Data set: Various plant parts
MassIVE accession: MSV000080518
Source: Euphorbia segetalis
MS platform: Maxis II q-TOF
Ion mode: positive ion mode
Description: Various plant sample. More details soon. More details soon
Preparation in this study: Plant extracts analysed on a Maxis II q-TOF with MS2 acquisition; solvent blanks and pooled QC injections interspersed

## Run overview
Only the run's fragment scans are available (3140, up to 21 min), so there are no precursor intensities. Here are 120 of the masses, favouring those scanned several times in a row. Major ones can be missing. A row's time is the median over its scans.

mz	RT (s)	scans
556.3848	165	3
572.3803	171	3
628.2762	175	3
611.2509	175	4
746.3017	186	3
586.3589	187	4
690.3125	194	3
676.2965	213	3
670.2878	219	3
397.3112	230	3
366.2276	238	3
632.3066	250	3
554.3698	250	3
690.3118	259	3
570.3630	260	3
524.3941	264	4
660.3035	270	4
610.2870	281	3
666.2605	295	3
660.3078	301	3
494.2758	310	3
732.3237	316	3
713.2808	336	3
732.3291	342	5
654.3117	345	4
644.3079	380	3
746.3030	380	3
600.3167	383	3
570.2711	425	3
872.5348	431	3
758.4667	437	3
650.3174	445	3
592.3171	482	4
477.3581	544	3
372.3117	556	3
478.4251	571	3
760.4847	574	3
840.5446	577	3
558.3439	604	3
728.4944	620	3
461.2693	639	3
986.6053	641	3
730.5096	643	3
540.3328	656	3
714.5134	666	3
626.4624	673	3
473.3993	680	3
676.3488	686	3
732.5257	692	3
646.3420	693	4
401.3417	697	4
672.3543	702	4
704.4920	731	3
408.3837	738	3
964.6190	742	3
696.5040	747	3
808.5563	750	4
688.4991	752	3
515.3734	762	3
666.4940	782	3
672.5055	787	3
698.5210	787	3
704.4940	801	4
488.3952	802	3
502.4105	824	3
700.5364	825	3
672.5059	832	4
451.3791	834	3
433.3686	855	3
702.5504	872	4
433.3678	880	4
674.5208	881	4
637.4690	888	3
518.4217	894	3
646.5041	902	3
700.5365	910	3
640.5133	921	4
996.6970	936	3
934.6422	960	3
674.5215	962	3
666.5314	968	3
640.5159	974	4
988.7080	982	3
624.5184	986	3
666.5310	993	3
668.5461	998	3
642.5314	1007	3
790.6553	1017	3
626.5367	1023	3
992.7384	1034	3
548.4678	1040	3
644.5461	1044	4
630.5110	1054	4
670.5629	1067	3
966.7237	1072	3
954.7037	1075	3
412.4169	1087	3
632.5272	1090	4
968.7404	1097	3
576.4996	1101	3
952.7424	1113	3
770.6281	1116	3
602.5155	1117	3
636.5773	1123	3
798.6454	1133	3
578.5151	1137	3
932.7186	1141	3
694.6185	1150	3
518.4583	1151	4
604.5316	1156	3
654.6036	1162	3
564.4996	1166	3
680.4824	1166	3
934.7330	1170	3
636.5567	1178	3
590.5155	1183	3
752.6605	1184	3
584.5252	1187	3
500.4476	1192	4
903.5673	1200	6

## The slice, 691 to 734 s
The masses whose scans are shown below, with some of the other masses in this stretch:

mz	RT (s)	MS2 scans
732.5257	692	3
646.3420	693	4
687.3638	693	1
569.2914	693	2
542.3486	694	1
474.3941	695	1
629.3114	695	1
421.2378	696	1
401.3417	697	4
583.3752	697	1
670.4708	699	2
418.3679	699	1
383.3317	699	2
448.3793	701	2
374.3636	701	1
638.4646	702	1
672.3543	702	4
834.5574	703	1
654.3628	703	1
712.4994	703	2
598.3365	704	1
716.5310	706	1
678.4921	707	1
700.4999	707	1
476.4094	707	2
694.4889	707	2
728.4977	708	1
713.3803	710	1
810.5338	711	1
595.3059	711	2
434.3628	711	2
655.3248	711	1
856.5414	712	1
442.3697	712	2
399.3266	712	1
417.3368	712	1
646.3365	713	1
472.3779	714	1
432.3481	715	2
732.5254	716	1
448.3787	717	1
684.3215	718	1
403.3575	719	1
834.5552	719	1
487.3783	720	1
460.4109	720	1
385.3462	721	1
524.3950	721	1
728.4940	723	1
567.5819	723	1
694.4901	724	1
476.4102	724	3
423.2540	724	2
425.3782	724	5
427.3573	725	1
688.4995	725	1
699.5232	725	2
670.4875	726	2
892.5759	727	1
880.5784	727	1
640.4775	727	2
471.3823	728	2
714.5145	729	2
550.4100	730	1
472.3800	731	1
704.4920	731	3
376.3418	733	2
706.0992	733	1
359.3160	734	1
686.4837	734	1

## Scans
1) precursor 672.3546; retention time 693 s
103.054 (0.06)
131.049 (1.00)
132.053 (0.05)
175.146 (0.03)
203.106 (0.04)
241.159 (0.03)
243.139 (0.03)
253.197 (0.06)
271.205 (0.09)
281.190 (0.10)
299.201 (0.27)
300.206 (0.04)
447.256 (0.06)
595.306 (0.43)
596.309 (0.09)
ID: [M+NH4]+ of C40H46O8; a weak lead is C=C1CCC(OC(=O)C=Cc2ccccc2)C(C)(C)C=CC(C)C(=O)C2(O)CC(C)C(OC(=O)C=Cc3ccccc3)C2C1OC(C)=O or something close to it. Confidence 0.50.
Possible structures for C40H46O8 [M+NH4]+ (probability):
  C=C1CCC(OC(=O)C=Cc2ccccc2)C(C)(C)C=CC(C)C(=O)C2(O)CC(C)C(OC(=O)C=Cc3ccccc3)C2C1OC(C)=O 18%
  other 82%

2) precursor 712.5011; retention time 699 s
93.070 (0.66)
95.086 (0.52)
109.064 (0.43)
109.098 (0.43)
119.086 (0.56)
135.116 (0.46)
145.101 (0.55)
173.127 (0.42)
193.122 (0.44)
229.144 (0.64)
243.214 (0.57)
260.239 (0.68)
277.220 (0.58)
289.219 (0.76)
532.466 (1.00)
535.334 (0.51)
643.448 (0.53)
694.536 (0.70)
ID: Tentative composition C39H70NO10+. Confidence 0.76.

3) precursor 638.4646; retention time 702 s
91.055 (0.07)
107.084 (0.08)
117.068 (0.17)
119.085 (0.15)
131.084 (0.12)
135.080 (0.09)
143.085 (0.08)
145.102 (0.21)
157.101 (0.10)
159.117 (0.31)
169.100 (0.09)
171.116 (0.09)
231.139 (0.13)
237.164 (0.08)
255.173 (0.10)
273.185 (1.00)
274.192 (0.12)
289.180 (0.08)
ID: By mass alone: 171.116 C13H15+, 159.117 C12H15+, 157.101 C12H13+, 145.102 C11H13+, 119.085 C9H11+.

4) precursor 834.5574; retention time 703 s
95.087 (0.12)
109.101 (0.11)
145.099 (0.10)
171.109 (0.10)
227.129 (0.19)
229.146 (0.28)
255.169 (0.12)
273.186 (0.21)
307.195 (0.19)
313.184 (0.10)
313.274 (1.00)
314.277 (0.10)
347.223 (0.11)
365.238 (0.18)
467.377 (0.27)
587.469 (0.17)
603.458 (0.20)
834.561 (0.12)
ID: By mass alone: 109.101 C8H13+.

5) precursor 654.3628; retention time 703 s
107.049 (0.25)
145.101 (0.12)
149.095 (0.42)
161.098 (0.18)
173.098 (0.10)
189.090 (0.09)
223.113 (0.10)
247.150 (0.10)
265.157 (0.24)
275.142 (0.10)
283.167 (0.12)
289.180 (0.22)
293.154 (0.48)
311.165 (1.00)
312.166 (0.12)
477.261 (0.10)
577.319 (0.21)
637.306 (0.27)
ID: The ion is C37H52NO9+. Confidence 1.00.

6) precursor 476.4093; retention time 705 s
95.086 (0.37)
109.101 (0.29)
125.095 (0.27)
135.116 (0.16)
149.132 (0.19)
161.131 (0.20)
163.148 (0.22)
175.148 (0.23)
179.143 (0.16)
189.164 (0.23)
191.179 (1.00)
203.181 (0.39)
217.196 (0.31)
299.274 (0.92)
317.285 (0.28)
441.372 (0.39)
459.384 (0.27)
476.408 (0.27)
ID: Likely formula C30H50O3 ([M+NH4]+, ion C30H54NO3+). Confidence 0.94.

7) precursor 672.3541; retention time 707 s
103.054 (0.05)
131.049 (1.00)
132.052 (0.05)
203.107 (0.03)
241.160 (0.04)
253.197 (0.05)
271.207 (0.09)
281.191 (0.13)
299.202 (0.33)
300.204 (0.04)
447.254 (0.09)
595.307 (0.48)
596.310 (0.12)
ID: [M+NH4]+ of C40H46O8; a weak lead is C=C1CCC(OC(=O)C=Cc2ccccc2)C(C)(C)C=CC(C)C(=O)C2(O)CC(C)C(OC(=O)C=Cc3ccccc3)C2C1OC(C)=O or something close to it.

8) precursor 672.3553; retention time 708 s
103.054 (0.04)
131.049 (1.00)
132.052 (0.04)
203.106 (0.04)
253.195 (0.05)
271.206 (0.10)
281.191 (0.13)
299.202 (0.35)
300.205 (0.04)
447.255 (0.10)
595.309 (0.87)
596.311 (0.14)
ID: [M+NH4]+ of C40H46O8; a weak lead is C=C1CCC(OC(=O)C=Cc2ccccc2)C(C)(C)C=CC(C)C(=O)C2(O)CC(C)C(OC(=O)C=Cc3ccccc3)C2C1OC(C)=O or something close to it.

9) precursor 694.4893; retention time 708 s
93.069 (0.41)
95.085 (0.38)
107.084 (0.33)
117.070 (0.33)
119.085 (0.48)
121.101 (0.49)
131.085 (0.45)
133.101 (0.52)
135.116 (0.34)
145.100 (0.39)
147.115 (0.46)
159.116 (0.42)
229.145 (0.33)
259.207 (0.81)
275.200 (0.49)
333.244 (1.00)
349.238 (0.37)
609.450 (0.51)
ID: By mass alone: 159.116 C12H15+, 131.085 C10H11+, 119.085 C9H11+, 95.085 C7H11+, 93.069 C7H9+.

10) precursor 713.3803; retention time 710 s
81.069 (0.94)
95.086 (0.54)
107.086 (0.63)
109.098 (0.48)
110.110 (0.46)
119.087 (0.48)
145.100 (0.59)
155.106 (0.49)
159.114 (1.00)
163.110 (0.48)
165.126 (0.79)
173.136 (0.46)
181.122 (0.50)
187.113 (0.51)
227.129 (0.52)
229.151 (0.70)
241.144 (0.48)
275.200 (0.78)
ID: The ion is C42H53N2O8+. This ion alone may not settle the call. Confidence 0.97.

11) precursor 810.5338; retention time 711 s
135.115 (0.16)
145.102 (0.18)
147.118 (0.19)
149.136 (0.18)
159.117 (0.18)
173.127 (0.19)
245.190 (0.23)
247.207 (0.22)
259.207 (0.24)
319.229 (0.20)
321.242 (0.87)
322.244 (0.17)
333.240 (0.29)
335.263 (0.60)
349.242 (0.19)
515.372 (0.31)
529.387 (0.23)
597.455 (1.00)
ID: By mass alone: 159.117 C12H15+.

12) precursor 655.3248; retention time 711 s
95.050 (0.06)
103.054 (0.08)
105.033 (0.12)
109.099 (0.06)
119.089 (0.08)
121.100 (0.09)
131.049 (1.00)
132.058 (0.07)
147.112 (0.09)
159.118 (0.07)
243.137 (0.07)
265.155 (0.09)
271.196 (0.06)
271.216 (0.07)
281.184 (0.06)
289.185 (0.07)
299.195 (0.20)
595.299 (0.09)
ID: By mass alone: 147.112 C6H15N2O2+, 103.054 C8H7+.

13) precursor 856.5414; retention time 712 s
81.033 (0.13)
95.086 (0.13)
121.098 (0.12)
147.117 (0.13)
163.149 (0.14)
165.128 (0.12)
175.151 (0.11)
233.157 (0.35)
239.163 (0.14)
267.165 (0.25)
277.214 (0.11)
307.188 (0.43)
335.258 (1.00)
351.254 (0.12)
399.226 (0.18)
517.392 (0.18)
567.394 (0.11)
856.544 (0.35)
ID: Tentative composition C45H78NO14+. Confidence 0.52.

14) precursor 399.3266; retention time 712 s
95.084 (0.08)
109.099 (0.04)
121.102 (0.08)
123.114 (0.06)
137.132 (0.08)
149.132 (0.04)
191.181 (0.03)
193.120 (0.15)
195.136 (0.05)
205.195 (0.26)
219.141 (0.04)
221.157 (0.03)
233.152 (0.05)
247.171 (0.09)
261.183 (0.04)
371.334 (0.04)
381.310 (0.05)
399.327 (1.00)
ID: The ion is C27H43O2+.

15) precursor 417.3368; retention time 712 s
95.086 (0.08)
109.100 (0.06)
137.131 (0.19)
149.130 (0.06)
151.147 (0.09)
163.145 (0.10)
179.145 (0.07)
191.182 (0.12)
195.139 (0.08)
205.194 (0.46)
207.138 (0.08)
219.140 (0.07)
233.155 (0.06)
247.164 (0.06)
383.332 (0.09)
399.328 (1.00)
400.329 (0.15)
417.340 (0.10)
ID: The ion is C27H45O3+.

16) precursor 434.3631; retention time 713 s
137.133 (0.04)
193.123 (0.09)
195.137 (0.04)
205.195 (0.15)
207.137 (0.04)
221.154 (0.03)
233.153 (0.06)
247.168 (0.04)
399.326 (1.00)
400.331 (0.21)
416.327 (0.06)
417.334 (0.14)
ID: The ion is C27H48NO3+. Confidence 1.00.

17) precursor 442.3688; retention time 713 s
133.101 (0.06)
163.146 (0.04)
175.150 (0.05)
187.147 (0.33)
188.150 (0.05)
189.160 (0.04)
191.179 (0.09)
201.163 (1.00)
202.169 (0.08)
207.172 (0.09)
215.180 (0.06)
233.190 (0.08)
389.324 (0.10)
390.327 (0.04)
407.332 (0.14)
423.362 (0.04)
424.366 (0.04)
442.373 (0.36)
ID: Tentative composition C29H48NO2+. This ion alone may not settle the call. Confidence 0.80.

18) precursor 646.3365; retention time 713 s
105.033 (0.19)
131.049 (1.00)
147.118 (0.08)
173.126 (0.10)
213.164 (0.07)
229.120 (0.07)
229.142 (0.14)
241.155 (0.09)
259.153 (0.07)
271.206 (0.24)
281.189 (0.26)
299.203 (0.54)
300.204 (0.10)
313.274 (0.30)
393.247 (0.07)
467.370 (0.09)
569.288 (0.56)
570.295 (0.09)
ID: Likely formula C38H44O8 ([M+NH4]+, ion C38H48NO8+). Confidence 0.95.

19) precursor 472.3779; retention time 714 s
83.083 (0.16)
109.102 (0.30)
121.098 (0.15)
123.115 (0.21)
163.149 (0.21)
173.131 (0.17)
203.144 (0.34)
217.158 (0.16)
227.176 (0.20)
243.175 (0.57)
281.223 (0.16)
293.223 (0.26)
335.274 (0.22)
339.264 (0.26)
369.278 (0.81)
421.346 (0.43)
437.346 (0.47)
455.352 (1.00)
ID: The ion is C30H50NO3+. This scan alone may not settle the call.

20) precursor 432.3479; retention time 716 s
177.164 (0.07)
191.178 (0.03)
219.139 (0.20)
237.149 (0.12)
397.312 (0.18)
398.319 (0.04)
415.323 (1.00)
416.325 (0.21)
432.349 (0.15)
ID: Tentative composition C27H46NO3+. This ion alone may not settle the call.

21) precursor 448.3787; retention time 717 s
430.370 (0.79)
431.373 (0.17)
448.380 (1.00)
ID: Tentative composition C28H50NO3+.

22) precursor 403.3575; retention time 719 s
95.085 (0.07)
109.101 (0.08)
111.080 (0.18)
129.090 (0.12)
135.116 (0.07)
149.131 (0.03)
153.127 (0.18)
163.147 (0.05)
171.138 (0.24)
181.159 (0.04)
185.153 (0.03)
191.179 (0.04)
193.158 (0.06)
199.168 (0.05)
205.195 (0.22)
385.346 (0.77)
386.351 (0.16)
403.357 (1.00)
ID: The ion is C27H47O2+. Confidence 1.00.

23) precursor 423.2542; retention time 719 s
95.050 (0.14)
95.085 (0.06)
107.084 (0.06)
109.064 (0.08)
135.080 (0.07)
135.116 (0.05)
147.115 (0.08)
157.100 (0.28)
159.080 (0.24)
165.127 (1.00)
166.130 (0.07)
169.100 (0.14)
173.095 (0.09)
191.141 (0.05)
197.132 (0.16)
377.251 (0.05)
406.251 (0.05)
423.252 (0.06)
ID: Tentative composition C27H35O4+. Confidence 0.72.

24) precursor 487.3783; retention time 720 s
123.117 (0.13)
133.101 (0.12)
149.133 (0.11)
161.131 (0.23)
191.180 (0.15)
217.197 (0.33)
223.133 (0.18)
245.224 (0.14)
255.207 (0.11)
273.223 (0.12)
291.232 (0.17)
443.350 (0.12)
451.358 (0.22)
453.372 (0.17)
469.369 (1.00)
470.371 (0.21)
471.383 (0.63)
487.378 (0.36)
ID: The ion is C31H51O4+. Confidence 0.99.

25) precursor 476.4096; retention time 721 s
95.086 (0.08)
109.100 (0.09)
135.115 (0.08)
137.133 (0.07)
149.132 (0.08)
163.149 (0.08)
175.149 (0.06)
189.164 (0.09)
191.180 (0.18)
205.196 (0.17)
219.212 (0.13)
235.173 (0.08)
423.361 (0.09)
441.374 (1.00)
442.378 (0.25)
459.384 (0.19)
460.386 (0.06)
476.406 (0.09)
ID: The ion is C30H54NO3+. This scan alone may not settle the call.

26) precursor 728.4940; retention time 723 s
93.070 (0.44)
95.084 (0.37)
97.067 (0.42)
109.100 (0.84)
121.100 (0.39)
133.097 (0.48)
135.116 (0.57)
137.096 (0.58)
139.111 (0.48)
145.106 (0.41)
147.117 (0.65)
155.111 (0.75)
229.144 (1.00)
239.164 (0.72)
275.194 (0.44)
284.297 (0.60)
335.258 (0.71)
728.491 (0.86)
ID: Tentative composition C39H70NO11+.

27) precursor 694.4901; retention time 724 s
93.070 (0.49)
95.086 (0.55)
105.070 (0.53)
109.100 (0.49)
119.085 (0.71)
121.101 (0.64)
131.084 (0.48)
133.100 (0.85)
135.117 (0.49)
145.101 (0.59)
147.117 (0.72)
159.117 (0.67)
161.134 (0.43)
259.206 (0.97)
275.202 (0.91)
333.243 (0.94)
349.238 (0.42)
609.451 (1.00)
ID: By mass alone: 159.117 C12H15+, 147.117 C11H15+, 145.101 C11H13+, 119.085 C9H11+, 95.086 C7H11+.

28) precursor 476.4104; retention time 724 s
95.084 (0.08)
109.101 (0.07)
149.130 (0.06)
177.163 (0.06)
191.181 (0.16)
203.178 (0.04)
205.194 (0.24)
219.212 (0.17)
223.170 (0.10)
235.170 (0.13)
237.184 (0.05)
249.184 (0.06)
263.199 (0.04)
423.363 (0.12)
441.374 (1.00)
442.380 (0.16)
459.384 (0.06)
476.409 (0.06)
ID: Likely formula C30H50O3 ([M+NH4]+, ion C30H54NO3+). Confidence 0.98.

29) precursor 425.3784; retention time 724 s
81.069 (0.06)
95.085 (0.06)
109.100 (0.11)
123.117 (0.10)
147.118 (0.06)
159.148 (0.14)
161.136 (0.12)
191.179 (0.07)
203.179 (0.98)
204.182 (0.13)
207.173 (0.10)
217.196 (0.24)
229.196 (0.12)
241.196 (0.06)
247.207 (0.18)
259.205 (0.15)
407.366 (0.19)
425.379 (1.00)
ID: The ion is C30H49O+. Confidence 1.00. Likely class: Prenol lipids.
Possible structures (probability):
  Protopanaxadiol, CC(C)=CCCC(C)(O)C1CCC2(C)C1C(O)CC1C3(C)CCC(O)C(C)(C)C3CCC12C as [M+H-2H2O]+ 24%
  Arnidiol, C=C1CCC2(C)C(O)CC3(C)C(CCC4C5(C)CCC(O)C(C)(C)C5CCC43C)C2C1C as [M+H-H2O]+ 6%
  Betulin, C=C(C)C1CCC2(CO)CCC3(C)C(CCC4C5(C)CCC(O)C(C)(C)C5CCC43C)C12 as [M+H-H2O]+ 5%
  other 65%

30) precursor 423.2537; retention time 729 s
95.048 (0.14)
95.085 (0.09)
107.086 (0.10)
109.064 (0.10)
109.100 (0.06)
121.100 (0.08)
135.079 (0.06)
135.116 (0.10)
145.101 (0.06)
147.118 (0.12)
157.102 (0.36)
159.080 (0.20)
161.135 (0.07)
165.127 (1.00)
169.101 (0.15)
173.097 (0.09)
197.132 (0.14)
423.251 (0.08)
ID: By mass alone: 169.101 C13H13+, 165.127 C11H17O+, 145.101 C11H13+, 109.100 C8H13+, 95.085 C7H11+.

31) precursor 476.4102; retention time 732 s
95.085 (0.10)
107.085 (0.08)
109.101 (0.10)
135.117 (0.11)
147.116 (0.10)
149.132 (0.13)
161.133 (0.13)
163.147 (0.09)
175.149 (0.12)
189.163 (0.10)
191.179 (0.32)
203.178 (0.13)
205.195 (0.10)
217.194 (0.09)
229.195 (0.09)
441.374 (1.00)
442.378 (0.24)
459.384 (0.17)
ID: Likely formula C30H50O3 ([M+NH4]+, ion C30H54NO3+).

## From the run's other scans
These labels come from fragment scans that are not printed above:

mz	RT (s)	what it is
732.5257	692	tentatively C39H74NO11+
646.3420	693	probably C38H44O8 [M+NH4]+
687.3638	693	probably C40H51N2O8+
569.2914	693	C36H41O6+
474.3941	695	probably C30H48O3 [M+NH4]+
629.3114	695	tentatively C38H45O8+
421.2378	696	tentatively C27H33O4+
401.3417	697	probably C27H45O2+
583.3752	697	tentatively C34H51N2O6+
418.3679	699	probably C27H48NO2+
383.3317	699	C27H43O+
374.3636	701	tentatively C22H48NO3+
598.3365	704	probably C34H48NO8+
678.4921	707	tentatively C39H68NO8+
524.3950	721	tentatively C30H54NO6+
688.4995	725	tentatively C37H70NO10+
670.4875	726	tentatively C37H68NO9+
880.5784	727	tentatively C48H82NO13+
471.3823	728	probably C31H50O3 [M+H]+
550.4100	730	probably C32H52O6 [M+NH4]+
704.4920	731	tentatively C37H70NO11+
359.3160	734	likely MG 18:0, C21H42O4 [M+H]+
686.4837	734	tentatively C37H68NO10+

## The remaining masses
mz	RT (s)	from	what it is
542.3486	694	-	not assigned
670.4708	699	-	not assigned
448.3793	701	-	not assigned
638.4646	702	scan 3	not assigned
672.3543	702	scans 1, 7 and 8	tentatively C=C1CCC(OC(=O)C=Cc2ccccc2)C(C)(C)C=CC(C)C(=O)C2(O)CC(C)C(OC(=O)C=Cc3ccccc3)C2C1OC(C)=O or an isomer, C40H46O8 [M+NH4]+
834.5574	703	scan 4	not assigned
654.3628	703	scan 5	C37H52NO9+
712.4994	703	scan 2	tentatively C39H70NO10+
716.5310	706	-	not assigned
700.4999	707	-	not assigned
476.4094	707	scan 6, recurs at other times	probably C30H50O3 [M+NH4]+ (perhaps background, or a peak's tail)
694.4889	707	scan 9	not assigned
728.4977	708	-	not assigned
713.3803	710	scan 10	probably C42H53N2O8+
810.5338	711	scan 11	not assigned
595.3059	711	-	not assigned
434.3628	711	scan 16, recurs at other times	C27H48NO3+ (perhaps background, or a peak's tail)
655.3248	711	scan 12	not assigned
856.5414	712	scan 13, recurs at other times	tentatively C45H78NO14+ (perhaps background, or a peak's tail)
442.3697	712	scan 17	tentatively C29H48NO2+
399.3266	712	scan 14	probably C27H43O2+
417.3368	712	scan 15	probably C27H45O3+
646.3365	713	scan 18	probably C38H44O8 [M+NH4]+
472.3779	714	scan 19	probably C30H50NO3+
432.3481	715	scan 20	tentatively C27H46NO3+
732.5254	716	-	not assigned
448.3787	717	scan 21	tentatively C28H50NO3+
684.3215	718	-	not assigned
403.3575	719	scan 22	C27H47O2+
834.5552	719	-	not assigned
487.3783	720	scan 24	C31H51O4+
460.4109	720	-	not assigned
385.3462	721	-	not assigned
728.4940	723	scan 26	tentatively C39H70NO11+
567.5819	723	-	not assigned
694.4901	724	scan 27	not assigned
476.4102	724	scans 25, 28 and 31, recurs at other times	probably C30H50O3 [M+NH4]+ (perhaps background, or a peak's tail)
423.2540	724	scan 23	tentatively C27H35O4+
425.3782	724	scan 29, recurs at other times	C30H49O+ (perhaps background, or a peak's tail)
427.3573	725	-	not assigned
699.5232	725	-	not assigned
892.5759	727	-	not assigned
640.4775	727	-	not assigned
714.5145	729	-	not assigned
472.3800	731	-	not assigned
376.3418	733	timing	probably [M+NH4]+ of the molecule that gives 359.3160 (likely MG 18:0)
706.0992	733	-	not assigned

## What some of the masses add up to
- At 734 s, 2 masses probably come from one molecule, likely MG 18:0 (C21H42O4): 359.3160 [M+H]+ and 376.3418 [M+NH4]+.